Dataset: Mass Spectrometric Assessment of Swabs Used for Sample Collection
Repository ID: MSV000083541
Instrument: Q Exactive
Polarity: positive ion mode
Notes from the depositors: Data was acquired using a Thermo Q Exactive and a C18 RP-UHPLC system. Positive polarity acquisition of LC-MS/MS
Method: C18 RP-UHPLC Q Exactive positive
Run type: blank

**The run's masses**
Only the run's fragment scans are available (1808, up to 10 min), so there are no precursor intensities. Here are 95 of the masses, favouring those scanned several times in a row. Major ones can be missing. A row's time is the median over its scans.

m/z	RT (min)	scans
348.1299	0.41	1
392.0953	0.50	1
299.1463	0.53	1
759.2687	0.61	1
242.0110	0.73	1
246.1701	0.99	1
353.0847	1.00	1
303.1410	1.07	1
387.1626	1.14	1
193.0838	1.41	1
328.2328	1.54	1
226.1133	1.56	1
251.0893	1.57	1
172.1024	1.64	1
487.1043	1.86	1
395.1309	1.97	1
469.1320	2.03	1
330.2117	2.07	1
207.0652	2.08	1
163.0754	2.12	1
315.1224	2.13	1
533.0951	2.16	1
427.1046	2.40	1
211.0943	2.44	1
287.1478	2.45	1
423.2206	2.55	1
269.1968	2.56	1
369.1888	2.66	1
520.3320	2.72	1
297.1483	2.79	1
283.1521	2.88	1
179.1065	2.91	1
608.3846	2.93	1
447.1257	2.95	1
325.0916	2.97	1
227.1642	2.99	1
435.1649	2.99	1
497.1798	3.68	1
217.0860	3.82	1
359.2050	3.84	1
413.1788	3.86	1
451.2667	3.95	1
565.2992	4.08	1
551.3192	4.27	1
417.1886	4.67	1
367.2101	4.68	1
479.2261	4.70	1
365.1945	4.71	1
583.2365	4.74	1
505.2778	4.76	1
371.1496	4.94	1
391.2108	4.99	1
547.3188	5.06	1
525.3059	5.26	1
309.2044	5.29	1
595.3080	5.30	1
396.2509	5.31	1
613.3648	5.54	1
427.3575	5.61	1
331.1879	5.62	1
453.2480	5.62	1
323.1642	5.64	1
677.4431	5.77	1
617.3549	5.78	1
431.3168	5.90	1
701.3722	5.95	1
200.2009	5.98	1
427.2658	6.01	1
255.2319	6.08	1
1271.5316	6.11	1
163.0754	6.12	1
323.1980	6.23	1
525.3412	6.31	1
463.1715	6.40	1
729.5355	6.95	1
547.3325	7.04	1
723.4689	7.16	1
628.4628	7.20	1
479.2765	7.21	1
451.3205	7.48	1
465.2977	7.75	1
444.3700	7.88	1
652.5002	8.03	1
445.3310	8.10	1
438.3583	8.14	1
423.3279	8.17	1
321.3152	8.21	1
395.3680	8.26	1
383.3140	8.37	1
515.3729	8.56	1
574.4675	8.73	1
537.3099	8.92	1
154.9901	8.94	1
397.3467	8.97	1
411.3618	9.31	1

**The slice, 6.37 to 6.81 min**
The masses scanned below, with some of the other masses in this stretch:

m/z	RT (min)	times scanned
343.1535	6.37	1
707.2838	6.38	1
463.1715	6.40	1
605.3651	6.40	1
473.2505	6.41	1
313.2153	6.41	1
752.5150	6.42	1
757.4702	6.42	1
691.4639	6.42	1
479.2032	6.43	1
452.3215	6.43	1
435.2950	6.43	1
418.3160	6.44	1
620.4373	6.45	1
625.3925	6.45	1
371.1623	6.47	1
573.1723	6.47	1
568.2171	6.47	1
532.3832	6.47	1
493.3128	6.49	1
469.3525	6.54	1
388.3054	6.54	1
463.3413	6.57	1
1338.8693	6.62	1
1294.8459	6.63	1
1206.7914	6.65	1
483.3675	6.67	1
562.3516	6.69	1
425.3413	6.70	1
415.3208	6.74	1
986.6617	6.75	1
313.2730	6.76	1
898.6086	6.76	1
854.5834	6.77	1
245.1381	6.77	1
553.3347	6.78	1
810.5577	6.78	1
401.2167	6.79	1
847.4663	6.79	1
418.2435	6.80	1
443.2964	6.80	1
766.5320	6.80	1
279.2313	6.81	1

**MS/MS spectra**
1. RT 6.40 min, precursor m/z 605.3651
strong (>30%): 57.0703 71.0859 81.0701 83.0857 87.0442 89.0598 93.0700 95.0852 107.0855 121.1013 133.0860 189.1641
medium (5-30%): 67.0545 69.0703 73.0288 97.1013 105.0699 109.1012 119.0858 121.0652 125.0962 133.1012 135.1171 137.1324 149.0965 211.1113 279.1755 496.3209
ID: Small ions: 149.0965 C10H13O+, 137.1324 C10H17+, 135.1171 C10H15+, 133.1012 C10H13+, 133.0860 C6H13O3+, 121.0652 C8H9O+, 119.0858 C9H11+, 109.1012 C8H13+, 107.0855 C8H11+, 105.0699 C8H9+, 97.1013 C7H13+, 95.0852 C7H11+, 93.0700 C7H9+, 89.0598 C4H9O2+, 87.0442 C4H7O2+, 83.0857 C6H11+, 81.0701 C6H9+, 73.0288 C3H5O2+, 71.0859 C5H11+, 69.0703 C5H9+, 67.0545 C5H7+, 57.0703 C4H9+. Commonly read as 133.0860 (polyethylene glycol unit), 89.0598 (polyethylene glycol unit), though other structures fit. Ranked ion formulas (unconfirmed): C32H54NaO9+, score 0.25. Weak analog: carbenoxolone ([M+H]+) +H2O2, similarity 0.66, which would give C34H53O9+.

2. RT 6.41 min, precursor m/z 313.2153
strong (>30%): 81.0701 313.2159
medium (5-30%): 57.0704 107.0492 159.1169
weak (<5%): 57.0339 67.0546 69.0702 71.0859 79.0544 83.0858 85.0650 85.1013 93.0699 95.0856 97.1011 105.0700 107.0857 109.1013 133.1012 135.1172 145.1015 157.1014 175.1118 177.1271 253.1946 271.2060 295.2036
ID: Ion formula C21H29O2+; adduct and structure open.
Peaks: m/z 57.0704 C4H9+; m/z 67.0546 C5H7+; m/z 69.0702 C5H9+; m/z 71.0859 C5H11+; m/z 79.0544 C6H7+; m/z 81.0701 C6H9+; m/z 83.0858 C6H11+; m/z 85.0650 C5H9O+; m/z 85.1013 C6H13+; m/z 93.0699 C7H9+; m/z 95.0856 C7H11+; m/z 105.0700 C8H9+; m/z 107.0492 C7H7O+; m/z 107.0857 C8H11+; m/z 109.1013 C8H13+; m/z 133.1012 C10H13+; m/z 157.1014 C12H13+; m/z 159.1169 C12H15+; m/z 253.1946 C19H25+ (C2H4O2 lost); m/z 271.2060 C19H27O+ (C2H2O lost); m/z 313.2159 precursor

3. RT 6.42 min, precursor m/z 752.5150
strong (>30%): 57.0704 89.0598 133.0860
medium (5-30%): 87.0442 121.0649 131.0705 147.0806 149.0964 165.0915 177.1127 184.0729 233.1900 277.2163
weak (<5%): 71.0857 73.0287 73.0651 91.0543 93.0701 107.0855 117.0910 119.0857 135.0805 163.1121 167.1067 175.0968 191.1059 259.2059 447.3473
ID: Likely CC(C)(C)CC(C)(C)c1ccc(OCCOCCOCCOCCOCCOCCOCCOCCOCCOCCOCCOCCO)cc1 (C38H70O13, [M+NH4]+). Class: Benzene and substituted derivatives.
Ranked candidates for C38H70O13 [M+NH4]+: CC(C)(C)CC(C)(C)c1ccc(OCCOCCOCCOCCOCCOCCOCCOCCOCCOCCOCCOCCO)cc1, p=0.74; CCCCCCCCc1ccc(OCCOCCOCCOCCOCCOCCOCCOCCOCCOCCOCCOCCO)cc1, p=0.04; not listed, p=0.22
Peaks: m/z 57.0704 C4H9+ (*C(C)(C)C); m/z 71.0857 C5H11+ (*CC(C)(C)C); m/z 87.0442 C4H7O2+; m/z 89.0598 C4H9O2+ (*CCOCCO); m/z 121.0649 C8H9O+; m/z 131.0705 C6H11O3+; m/z 133.0860 C6H13O3+ (*CCOCCOCCO); m/z 135.0805 C9H11O+; m/z 147.0806 C10H11O+; m/z 149.0964 C10H13O+; m/z 163.1121 C11H15O+; m/z 165.0915 C10H13O2+; m/z 175.0968 C8H15O4+; m/z 177.1127 C8H17O4+ (*CCOCCOCCOCCO); m/z 233.1900 C16H25O+ (*CCOc1ccc(C(C)(C)CC(C)(C)C)cc1); m/z 277.2163 C18H29O2+ (*CCOCCOc1ccc(C(C)(C)CC(C)(C)C)cc1)

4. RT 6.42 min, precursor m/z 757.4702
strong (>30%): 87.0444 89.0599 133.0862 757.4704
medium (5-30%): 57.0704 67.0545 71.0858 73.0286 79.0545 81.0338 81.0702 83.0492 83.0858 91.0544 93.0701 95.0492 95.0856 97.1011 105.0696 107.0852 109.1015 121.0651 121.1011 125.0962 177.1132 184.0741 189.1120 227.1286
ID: Elutes with scan 3, and the two masses fit one molecule, C38H70O13, as [M+NH4]+ there and [M+Na]+ here. Likely CC(C)(C)CC(C)(C)c1ccc(OCCOCCOCCOCCOCCOCCOCCOCCOCCOCCOCCOCCO)cc1 (C38H70O13, [M+Na]+). This ion alone may not settle the call.
Peaks: m/z 57.0704 C4H9+ (*C(C)(C)C); m/z 67.0545 C5H7+; m/z 71.0858 C5H11+ (*CC(C)(C)C); m/z 73.0286 C3H5O2+; m/z 79.0545 C6H7+; m/z 81.0338 C5H5O+; m/z 81.0702 C6H9+; m/z 83.0492 C5H7O+; m/z 83.0858 C6H11+; m/z 87.0444 C4H7O2+; m/z 89.0599 C4H9O2+ (*CCOCCO); m/z 91.0544 C7H7+; m/z 93.0701 C7H9+; m/z 95.0492 C6H7O+; m/z 95.0856 C7H11+; m/z 97.1011 C7H13+; m/z 105.0696 C8H9+; m/z 107.0852 C8H11+; m/z 109.1015 C8H13+; m/z 121.0651 C8H9O+; m/z 133.0862 C6H13O3+ (*CCOCCOCCO); m/z 177.1132 C8H17O4+ (*CCOCCOCCOCCO); m/z 189.1120 C9H17O4+; m/z 227.1286 C12H19O4+; m/z 757.4704 precursor

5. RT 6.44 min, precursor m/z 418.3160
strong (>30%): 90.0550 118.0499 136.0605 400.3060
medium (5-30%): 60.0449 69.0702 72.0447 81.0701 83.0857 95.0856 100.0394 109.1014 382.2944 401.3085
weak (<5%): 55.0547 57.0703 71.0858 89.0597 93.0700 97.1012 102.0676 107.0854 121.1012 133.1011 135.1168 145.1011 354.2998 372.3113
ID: Ion C22H44NO6+, likely [M+H]+ of C22H43NO6; structure open.
Peaks: m/z 60.0449 C2H6NO+; m/z 69.0702 C5H9+; m/z 72.0447 C3H6NO+; m/z 81.0701 C6H9+; m/z 83.0857 C6H11+; m/z 90.0550 C3H8NO2+; m/z 95.0856 C7H11+; m/z 97.1012 C7H13+; m/z 100.0394 C4H6NO2+; m/z 109.1014 C8H13+; m/z 118.0499 C4H8NO3+; m/z 135.1168 C10H15+; m/z 136.0605 C4H10NO4+; m/z 382.2944 C22H40NO4+ (2 H2O lost); m/z 400.3060 C22H42NO5+ (H2O lost)

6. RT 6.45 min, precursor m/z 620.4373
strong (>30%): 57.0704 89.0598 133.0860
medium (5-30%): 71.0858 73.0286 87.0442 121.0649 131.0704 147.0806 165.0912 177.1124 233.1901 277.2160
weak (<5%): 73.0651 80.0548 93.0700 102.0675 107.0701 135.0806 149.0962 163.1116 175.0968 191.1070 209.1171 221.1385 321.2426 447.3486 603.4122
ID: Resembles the [M+NH4]+ spectrum of Nonoxynol-9 (CCCCCCCCCc1ccc(OCCOCCOCCOCCOCCOCCOCCOCCOCCO)cc1, m/z 634.4525); the precursor differs by -CH2. Formula C32H58O10, [M+NH4]+. Reads as one CH2 fewer (demethylated form or lower homolog).
Peaks: m/z 57.0704 C4H9+; m/z 71.0858 C5H11+; m/z 73.0286 C3H5O2+; m/z 87.0442 C4H7O2+; m/z 89.0598 C4H9O2+; m/z 93.0700 C7H9+; m/z 107.0701 C4H11O3+; m/z 121.0649 C8H9O+; m/z 131.0704 C6H11O3+; m/z 133.0860 C6H13O3+; m/z 135.0806 C9H11O+; m/z 147.0806 C10H11O+; m/z 149.0962 C10H13O+; m/z 163.1116 C11H15O+; m/z 165.0912 C10H13O2+; m/z 175.0968 C8H15O4+; m/z 177.1124 C8H17O4+; m/z 191.1070 C12H15O2+; m/z 209.1171 C12H17O3+; m/z 221.1385 C10H21O5+; m/z 233.1901 C16H25O+; m/z 277.2160 C18H29O2+; m/z 321.2426 C20H33O3+; m/z 603.4122 C32H59O10+ (NH3 lost)

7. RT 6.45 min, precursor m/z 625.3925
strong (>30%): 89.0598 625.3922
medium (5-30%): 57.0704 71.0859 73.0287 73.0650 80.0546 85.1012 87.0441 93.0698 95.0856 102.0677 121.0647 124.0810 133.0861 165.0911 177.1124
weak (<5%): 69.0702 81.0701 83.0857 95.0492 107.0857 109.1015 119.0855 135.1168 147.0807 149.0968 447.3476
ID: Comes out with scan 6, and the two masses fit one molecule, C32H58O10, as [M+NH4]+ there and [M+Na]+ here. So this ion is probably C32H58NaO10+.
Peaks: m/z 57.0704 C4H9+; m/z 69.0702 C5H9+; m/z 71.0859 C5H11+; m/z 73.0287 C3H5O2+; m/z 73.0650 C4H9O+; m/z 81.0701 C6H9+; m/z 83.0857 C6H11+; m/z 85.1012 C6H13+; m/z 87.0441 C4H7O2+; m/z 89.0598 C4H9O2+; m/z 93.0698 C7H9+; m/z 95.0492 C6H7O+; m/z 95.0856 C7H11+; m/z 107.0857 C8H11+; m/z 109.1015 C8H13+; m/z 119.0855 C9H11+; m/z 121.0647 C8H9O+; m/z 133.0861 C6H13O3+; m/z 135.1168 C10H15+; m/z 147.0807 C10H11O+; m/z 149.0968 C10H13O+; m/z 165.0911 C10H13O2+; m/z 177.1124 C8H17O4+; m/z 447.3476 C28H47O4+; m/z 625.3922 precursor

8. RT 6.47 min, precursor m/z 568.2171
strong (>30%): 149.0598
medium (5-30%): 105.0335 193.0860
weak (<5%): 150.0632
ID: Ion C30H34NO10+, likely [M+NH4]+ of C30H30O10; structure open.
Ranked candidates for C30H30O10 [M+NH4]+: O=C(OCCOCCOC(=O)c1ccccc1C(=O)OCCOCCOC(=O)c1ccccc1)c1ccccc1 (in silico), p=0.19; not listed, p=0.81
Peaks: m/z 105.0335 C7H5O+; m/z 149.0598 C9H9O2+; m/z 193.0860 C11H13O3+

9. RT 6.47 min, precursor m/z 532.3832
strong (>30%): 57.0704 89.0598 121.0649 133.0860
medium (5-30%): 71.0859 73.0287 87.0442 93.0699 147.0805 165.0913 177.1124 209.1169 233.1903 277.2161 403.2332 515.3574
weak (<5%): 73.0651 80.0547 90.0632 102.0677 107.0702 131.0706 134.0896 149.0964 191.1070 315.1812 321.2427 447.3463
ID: Likely CC(C)(C)CC(C)(C)c1ccc(OCCOCCOCCOCCOCCOCCOCCO)cc1 (C28H50O8, [M+NH4]+). Class: Benzene and substituted derivatives.
Ranked candidates for C28H50O8 [M+NH4]+: CC(C)(C)CC(C)(C)c1ccc(OCCOCCOCCOCCOCCOCCOCCO)cc1, p=0.76; not listed, p=0.24
Peaks: m/z 57.0704 C4H9+ (*C(C)(C)C); m/z 71.0859 C5H11+ (*CC(C)(C)C); m/z 73.0287 C3H5O2+; m/z 87.0442 C4H7O2+; m/z 93.0699 C7H9+; m/z 121.0649 C8H9O+; m/z 147.0805 C10H11O+; m/z 165.0913 C10H13O2+; m/z 209.1169 C12H17O3+; m/z 233.1903 C16H25O+ (*CCOc1ccc(C(C)(C)CC(C)(C)C)cc1); m/z 277.2161 C18H29O2+ (*CCOCCOc1ccc(C(C)(C)CC(C)(C)C)cc1); m/z 403.2332 C20H35O8+ (*c1ccc(OCCOCCOCCOCCOCCOCCOCCO)cc1); m/z 515.3574 C28H51O8+ (NH3 lost)

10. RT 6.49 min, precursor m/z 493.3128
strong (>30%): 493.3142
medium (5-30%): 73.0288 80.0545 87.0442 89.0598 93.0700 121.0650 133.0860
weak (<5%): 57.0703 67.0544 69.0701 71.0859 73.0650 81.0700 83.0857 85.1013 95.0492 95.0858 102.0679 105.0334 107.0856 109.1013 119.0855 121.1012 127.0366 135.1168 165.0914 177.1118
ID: Tentative composition C26H46NaO7+. This ion alone may not settle the call.
Peaks: m/z 57.0703 C4H9+; m/z 67.0544 C5H7+; m/z 69.0701 C5H9+; m/z 71.0859 C5H11+; m/z 73.0288 C3H5O2+; m/z 73.0650 C4H9O+; m/z 81.0700 C6H9+; m/z 83.0857 C6H11+; m/z 85.1013 C6H13+; m/z 87.0442 C4H7O2+; m/z 93.0700 C7H9+; m/z 95.0492 C6H7O+; m/z 95.0858 C7H11+; m/z 105.0334 C7H5O+; m/z 107.0856 C8H11+; m/z 109.1013 C8H13+; m/z 119.0855 C9H11+; m/z 121.0650 C8H9O+; m/z 127.0366 C4H8NaO3+; m/z 135.1168 C10H15+; m/z 165.0914 C10H13O2+; m/z 493.3142 precursor

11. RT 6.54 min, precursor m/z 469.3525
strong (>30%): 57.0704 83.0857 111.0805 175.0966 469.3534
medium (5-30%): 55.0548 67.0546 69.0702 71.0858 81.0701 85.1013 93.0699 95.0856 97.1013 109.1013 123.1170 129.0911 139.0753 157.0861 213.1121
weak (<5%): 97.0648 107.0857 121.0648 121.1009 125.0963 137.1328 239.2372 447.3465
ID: Tentative composition C27H49O6+.
Peaks: m/z 55.0548 C4H7+; m/z 57.0704 C4H9+; m/z 67.0546 C5H7+; m/z 69.0702 C5H9+; m/z 71.0858 C5H11+; m/z 81.0701 C6H9+; m/z 83.0857 C6H11+; m/z 85.1013 C6H13+; m/z 93.0699 C7H9+; m/z 95.0856 C7H11+; m/z 97.1013 C7H13+; m/z 109.1013 C8H13+; m/z 111.0805 C7H11O+; m/z 123.1170 C9H15+; m/z 129.0911 C7H13O2+; m/z 139.0753 C8H11O2+; m/z 157.0861 C8H13O3+; m/z 175.0966 C8H15O4+; m/z 213.1121 C11H17O4+; m/z 239.2372 C16H31O+; m/z 469.3534 precursor

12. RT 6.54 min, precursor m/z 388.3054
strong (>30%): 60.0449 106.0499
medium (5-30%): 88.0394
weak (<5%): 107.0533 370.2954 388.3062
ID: Ion C21H42NO5+, likely [M+H]+ of C21H41NO5; structure open.
Ranked candidates for C21H41NO5 [M+H]+: CCCCCCC(O)CCCCCCCCCCC(=O)NC(CO)C(=O)O (in silico), p=0.15; CCCCCCCCCCCCCCCC(O)CC(=O)NC(CO)C(=O)O (in silico), p=0.05; Mycestericin F, CCCCCCC(=O)CCCCCCCCCCC(O)C(N)(CO)C(=O)O, p=0.03; not listed, p=0.77
Peaks: m/z 60.0449 C2H6NO+; m/z 88.0394 C3H6NO2+; m/z 106.0499 C3H8NO3+; m/z 388.3062 precursor

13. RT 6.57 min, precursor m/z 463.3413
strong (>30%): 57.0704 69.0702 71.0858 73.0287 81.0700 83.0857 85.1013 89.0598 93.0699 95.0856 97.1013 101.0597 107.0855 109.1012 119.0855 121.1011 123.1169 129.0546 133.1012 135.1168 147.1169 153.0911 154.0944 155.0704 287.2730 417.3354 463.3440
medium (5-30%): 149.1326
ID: Ion formula C28H47O5+; adduct and structure open.
Peaks: m/z 57.0704 C4H9+; m/z 69.0702 C5H9+; m/z 71.0858 C5H11+; m/z 73.0287 C3H5O2+; m/z 81.0700 C6H9+; m/z 83.0857 C6H11+; m/z 85.1013 C6H13+; m/z 93.0699 C7H9+; m/z 95.0856 C7H11+; m/z 97.1013 C7H13+; m/z 101.0597 C5H9O2+; m/z 107.0855 C8H11+; m/z 109.1012 C8H13+; m/z 119.0855 C9H11+; m/z 123.1169 C9H15+; m/z 129.0546 C6H9O3+; m/z 133.1012 C10H13+; m/z 135.1168 C10H15+; m/z 147.1169 C11H15+; m/z 149.1326 C11H17+; m/z 153.0911 C9H13O2+; m/z 155.0704 C8H11O3+; m/z 287.2730 C21H35+; m/z 417.3354 C27H45O3+ (CH2O2 lost); m/z 463.3440 precursor

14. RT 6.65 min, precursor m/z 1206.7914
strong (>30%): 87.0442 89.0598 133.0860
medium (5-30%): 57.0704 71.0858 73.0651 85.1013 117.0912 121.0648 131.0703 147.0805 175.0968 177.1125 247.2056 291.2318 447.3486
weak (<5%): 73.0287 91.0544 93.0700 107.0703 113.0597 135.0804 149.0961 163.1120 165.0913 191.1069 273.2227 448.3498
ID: Likely CCCCCCCCCc1ccc(OCCOCCOCCOCCOCCOCCOCCOCCOCCOCCOCCOCCOCCOCCOCCOCCOCCOCCOCCOCCOCCOCCO)cc1 (C59H112O23, [M+NH4]+).
Ranked candidates for C59H112O23 [M+NH4]+: CCCCCCCCCc1ccc(OCCOCCOCCOCCOCCOCCOCCOCCOCCOCCOCCOCCOCCOCCOCCOCCOCCOCCOCCOCCOCCOCCO)cc1, p=0.70; not listed, p=0.30
Peaks: m/z 57.0704 C4H9+ (*CCCC); m/z 71.0858 C5H11+ (*CCCCC); m/z 73.0651 C4H9O+; m/z 85.1013 C6H13+ (*CCCCCC); m/z 87.0442 C4H7O2+; m/z 89.0598 C4H9O2+ (*CCOCCO); m/z 117.0912 C6H13O2+; m/z 121.0648 C8H9O+; m/z 131.0703 C6H11O3+; m/z 133.0860 C6H13O3+ (*CCOCCOCCO); m/z 147.0805 C10H11O+; m/z 149.0961 C10H13O+; m/z 175.0968 C8H15O4+; m/z 177.1125 C8H17O4+ (*CCOCCOCCOCCO); m/z 247.2056 C17H27O+ (*CCOc1ccc(CCCCCCCCC)cc1); m/z 291.2318 C19H31O2+ (*CCOCCOc1ccc(CCCCCCCCC)cc1); m/z 447.3486 C28H47O4+

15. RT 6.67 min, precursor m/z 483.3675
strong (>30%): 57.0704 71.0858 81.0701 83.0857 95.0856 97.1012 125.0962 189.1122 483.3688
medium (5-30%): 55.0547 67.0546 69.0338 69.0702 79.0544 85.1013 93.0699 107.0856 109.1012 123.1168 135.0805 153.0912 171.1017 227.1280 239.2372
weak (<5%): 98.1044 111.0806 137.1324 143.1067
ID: Level 4: C28H50O6 | [M+H]+.
Peaks: m/z 55.0547 C4H7+; m/z 57.0704 C4H9+; m/z 67.0546 C5H7+; m/z 69.0338 C4H5O+; m/z 69.0702 C5H9+; m/z 71.0858 C5H11+; m/z 79.0544 C6H7+; m/z 81.0701 C6H9+; m/z 83.0857 C6H11+; m/z 85.1013 C6H13+; m/z 93.0699 C7H9+; m/z 95.0856 C7H11+; m/z 97.1012 C7H13+; m/z 107.0856 C8H11+; m/z 109.1012 C8H13+; m/z 123.1168 C9H15+; m/z 135.0805 C9H11O+; m/z 143.1067 C8H15O2+; m/z 153.0912 C9H13O2+; m/z 171.1017 C9H15O3+; m/z 189.1122 C9H17O4+; m/z 227.1280 C12H19O4+; m/z 239.2372 C16H31O+; m/z 483.3688 precursor

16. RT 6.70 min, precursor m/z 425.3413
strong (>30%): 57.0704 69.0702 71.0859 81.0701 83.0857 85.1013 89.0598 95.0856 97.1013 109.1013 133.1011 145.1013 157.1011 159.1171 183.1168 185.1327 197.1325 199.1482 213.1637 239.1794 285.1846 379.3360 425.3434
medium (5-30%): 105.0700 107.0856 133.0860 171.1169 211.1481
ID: Ion formula C29H45O2+; adduct and structure open.
Peaks: m/z 57.0704 C4H9+; m/z 69.0702 C5H9+; m/z 71.0859 C5H11+; m/z 81.0701 C6H9+; m/z 83.0857 C6H11+; m/z 85.1013 C6H13+; m/z 95.0856 C7H11+; m/z 97.1013 C7H13+; m/z 105.0700 C8H9+; m/z 107.0856 C8H11+; m/z 109.1013 C8H13+; m/z 133.1011 C10H13+; m/z 145.1013 C11H13+; m/z 157.1011 C12H13+; m/z 159.1171 C12H15+; m/z 171.1169 C13H15+; m/z 183.1168 C14H15+; m/z 185.1327 C14H17+; m/z 197.1325 C15H17+; m/z 199.1482 C15H19+; m/z 211.1481 C16H19+; m/z 213.1637 C16H21+; m/z 239.1794 C18H23+; m/z 285.1846 C19H25O2+; m/z 379.3360 C28H43+ (CH2O2 lost); m/z 425.3434 precursor

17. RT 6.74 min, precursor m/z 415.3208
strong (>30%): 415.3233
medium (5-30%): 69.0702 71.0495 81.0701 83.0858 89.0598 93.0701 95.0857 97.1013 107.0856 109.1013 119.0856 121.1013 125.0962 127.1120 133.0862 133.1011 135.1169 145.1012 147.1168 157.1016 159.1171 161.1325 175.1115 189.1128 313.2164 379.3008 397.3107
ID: Level 3: related to the [M+H-H2O]+ ion of cholestan-6-oxo-3,5-diol (LMST01010126), CC(C)CCCC(C)C1CCC2C3CC(=O)C4(O)CC(O)CCC4(C)C3CCC12C, with +O -H2 (+13.9793 Da). That gives C27H43O3+. Treat the relationship as a lead only.
Peaks: m/z 69.0702 C5H9+; m/z 71.0495 C4H7O+; m/z 81.0701 C6H9+; m/z 83.0858 C6H11+; m/z 93.0701 C7H9+; m/z 95.0857 C7H11+; m/z 97.1013 C7H13+; m/z 107.0856 C8H11+; m/z 109.1013 C8H13+; m/z 119.0856 C9H11+; m/z 133.1011 C10H13+; m/z 135.1169 C10H15+; m/z 145.1012 C11H13+; m/z 147.1168 C11H15+; m/z 157.1016 C12H13+; m/z 159.1171 C12H15+; m/z 161.1325 C12H17+; m/z 175.1115 C12H15O+; m/z 379.3008 C27H39O+ (2 H2O lost); m/z 397.3107 C27H41O2+ (H2O lost); m/z 415.3233 precursor

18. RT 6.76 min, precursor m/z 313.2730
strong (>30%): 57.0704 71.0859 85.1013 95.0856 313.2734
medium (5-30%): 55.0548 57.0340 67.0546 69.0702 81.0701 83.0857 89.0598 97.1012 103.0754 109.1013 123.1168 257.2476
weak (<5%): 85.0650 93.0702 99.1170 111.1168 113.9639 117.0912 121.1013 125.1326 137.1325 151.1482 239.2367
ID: Ion formula C19H37O3+; adduct and structure open.
Peaks: m/z 55.0548 C4H7+; m/z 57.0340 C3H5O+; m/z 57.0704 C4H9+; m/z 67.0546 C5H7+; m/z 69.0702 C5H9+; m/z 71.0859 C5H11+; m/z 81.0701 C6H9+; m/z 83.0857 C6H11+; m/z 85.1013 C6H13+; m/z 95.0856 C7H11+; m/z 97.1012 C7H13+; m/z 103.0754 C5H11O2+; m/z 109.1013 C8H13+; m/z 111.1168 C8H15+; m/z 123.1168 C9H15+; m/z 137.1325 C10H17+; m/z 239.2367 C16H31O+ (C3H6O2 lost); m/z 257.2476 C16H33O2+ (C3H4O lost); m/z 313.2734 precursor

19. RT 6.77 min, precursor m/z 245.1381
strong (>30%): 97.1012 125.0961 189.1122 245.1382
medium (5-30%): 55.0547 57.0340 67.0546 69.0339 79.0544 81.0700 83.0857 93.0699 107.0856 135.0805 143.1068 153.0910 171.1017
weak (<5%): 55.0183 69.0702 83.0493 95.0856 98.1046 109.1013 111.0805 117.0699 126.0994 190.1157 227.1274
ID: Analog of Diethyl 2-methyl-3-oxosuccinate (CCOC(=O)C(=O)C(C)C(=O)OCC); mass difference +42.0470, +C3H6. Ion C12H21O5+, neutral C12H20O5. The link is tentative.
Peaks: m/z 55.0547 C4H7+; m/z 57.0340 C3H5O+; m/z 67.0546 C5H7+; m/z 69.0339 C4H5O+; m/z 69.0702 C5H9+; m/z 79.0544 C6H7+; m/z 81.0700 C6H9+; m/z 83.0857 C6H11+; m/z 93.0699 C7H9+; m/z 97.1012 C7H13+; m/z 107.0856 C8H11+; m/z 109.1013 C8H13+; m/z 111.0805 C7H11O+; m/z 135.0805 C9H11O+; m/z 153.0910 C9H13O2+ (C3H8O3 lost); m/z 171.1017 C9H15O3+ (C3H6O2 lost); m/z 189.1122 C9H17O4+ (C3H4O lost); m/z 245.1382 precursor

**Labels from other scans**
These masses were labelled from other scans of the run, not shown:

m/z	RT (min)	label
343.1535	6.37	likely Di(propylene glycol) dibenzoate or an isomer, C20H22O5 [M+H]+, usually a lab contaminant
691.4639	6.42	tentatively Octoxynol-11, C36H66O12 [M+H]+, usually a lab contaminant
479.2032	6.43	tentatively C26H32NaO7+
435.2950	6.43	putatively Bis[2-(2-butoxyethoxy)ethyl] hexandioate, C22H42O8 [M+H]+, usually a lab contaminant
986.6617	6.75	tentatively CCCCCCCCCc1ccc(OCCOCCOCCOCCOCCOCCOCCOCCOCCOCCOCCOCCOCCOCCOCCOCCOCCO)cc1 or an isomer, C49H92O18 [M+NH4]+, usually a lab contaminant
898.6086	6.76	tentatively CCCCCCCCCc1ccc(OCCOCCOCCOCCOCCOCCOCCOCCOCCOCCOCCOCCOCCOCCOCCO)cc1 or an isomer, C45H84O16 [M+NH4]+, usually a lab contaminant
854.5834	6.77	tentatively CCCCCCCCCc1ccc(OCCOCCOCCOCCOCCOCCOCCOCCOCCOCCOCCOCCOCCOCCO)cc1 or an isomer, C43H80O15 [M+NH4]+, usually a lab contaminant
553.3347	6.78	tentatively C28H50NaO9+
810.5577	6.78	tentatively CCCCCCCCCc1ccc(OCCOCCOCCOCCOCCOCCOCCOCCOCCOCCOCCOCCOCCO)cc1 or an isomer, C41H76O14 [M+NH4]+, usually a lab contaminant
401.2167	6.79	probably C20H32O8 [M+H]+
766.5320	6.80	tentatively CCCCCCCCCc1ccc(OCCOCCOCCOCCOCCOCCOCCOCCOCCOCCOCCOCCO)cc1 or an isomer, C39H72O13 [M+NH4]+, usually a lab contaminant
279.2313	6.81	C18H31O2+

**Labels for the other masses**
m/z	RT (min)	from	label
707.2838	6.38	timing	probably [2M+Na]+ of the molecule that gives 343.1535 (likely Di(propylene glycol) dibenzoate or an isomer), usually a lab contaminant
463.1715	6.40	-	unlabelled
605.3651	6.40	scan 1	unlabelled
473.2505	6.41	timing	probably [M+K]+ of the molecule that gives 435.2950 (putatively Bis[2-(2-butoxyethoxy)ethyl] hexandioate), usually a lab contaminant
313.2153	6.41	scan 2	C21H29O2+
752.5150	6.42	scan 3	likely CC(C)(C)CC(C)(C)c1ccc(OCCOCCOCCOCCOCCOCCOCCOCCOCCOCCOCCOCCO)cc1, C38H70O13 [M+NH4]+, usually a lab contaminant
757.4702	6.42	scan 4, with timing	probably [M+Na]+ of the molecule that gives 752.5150 (C38H70O13), usually a lab contaminant
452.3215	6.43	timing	probably [M+NH4]+ of the molecule that gives 435.2950 (putatively Bis[2-(2-butoxyethoxy)ethyl] hexandioate), usually a lab contaminant
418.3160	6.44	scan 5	probably C22H43NO6 [M+H]+
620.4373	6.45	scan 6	probably C32H58O10 [M+NH4]+
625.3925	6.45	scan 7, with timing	probably [M+Na]+ of the molecule that gives 620.4373 (C32H58O10)
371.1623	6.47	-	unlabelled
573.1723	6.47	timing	probably [M+Na]+ of the molecule that gives 568.2171 (C30H30O10)
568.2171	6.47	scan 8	probably C30H30O10 [M+NH4]+
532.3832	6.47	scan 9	likely CC(C)(C)CC(C)(C)c1ccc(OCCOCCOCCOCCOCCOCCOCCO)cc1, C28H50O8 [M+NH4]+, usually a lab contaminant
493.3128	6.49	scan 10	tentatively C26H46NaO7+
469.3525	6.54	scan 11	tentatively C27H49O6+
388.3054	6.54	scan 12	probably C21H41NO5 [M+H]+
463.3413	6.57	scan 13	C28H47O5+
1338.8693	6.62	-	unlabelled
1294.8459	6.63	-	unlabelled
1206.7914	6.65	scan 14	likely CCCCCCCCCc1ccc(OCCOCCOCCOCCOCCOCCOCCOCCOCCOCCOCCOCCOCCOCCOCCOCCOCCOCCOCCOCCOCCOCCO)cc1, C59H112O23 [M+NH4]+, usually a lab contaminant
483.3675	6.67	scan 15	probably C28H50O6 [M+H]+
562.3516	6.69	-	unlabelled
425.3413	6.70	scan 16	C29H45O2+
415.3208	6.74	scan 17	C27H43O3+
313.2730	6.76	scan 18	C19H37O3+
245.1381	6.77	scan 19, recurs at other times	C12H21O5+ (perhaps background, or a peak's tail)
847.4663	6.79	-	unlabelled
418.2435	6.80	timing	probably [M+NH4]+ of the molecule that gives 401.2167 (C20H32O8)
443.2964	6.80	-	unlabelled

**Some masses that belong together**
- At 6.37 min, 2 masses probably come from one molecule, likely Di(propylene glycol) dibenzoate or an isomer (C20H22O5), usually a lab contaminant: 343.1535 [M+H]+ and 707.2838 [2M+Na]+.
- At 6.42 min, 2 masses probably come from one molecule, likely CC(C)(C)CC(C)(C)c1ccc(OCCOCCOCCOCCOCCOCCOCCOCCOCCOCCOCCOCCO)cc1 (C38H70O13), usually a lab contaminant: 752.5150 [M+NH4]+ and 757.4702 [M+Na]+.
- At 6.43 min, 3 masses probably come from one molecule, putatively Bis[2-(2-butoxyethoxy)ethyl] hexandioate (C22H42O8), usually a lab contaminant: 435.2950 [M+H]+, 452.3215 [M+NH4]+ and 473.2505 [M+K]+.
- At 6.45 min, 2 masses probably come from one molecule, C32H58O10: 620.4373 [M+NH4]+ and 625.3925 [M+Na]+.
- At 6.47 min, 2 masses probably come from one molecule, C30H30O10: 568.2171 [M+NH4]+ and 573.1723 [M+Na]+.
- At 6.79 min, 2 masses probably come from one molecule, C20H32O8: 401.2167 [M+H]+ and 418.2435 [M+NH4]+.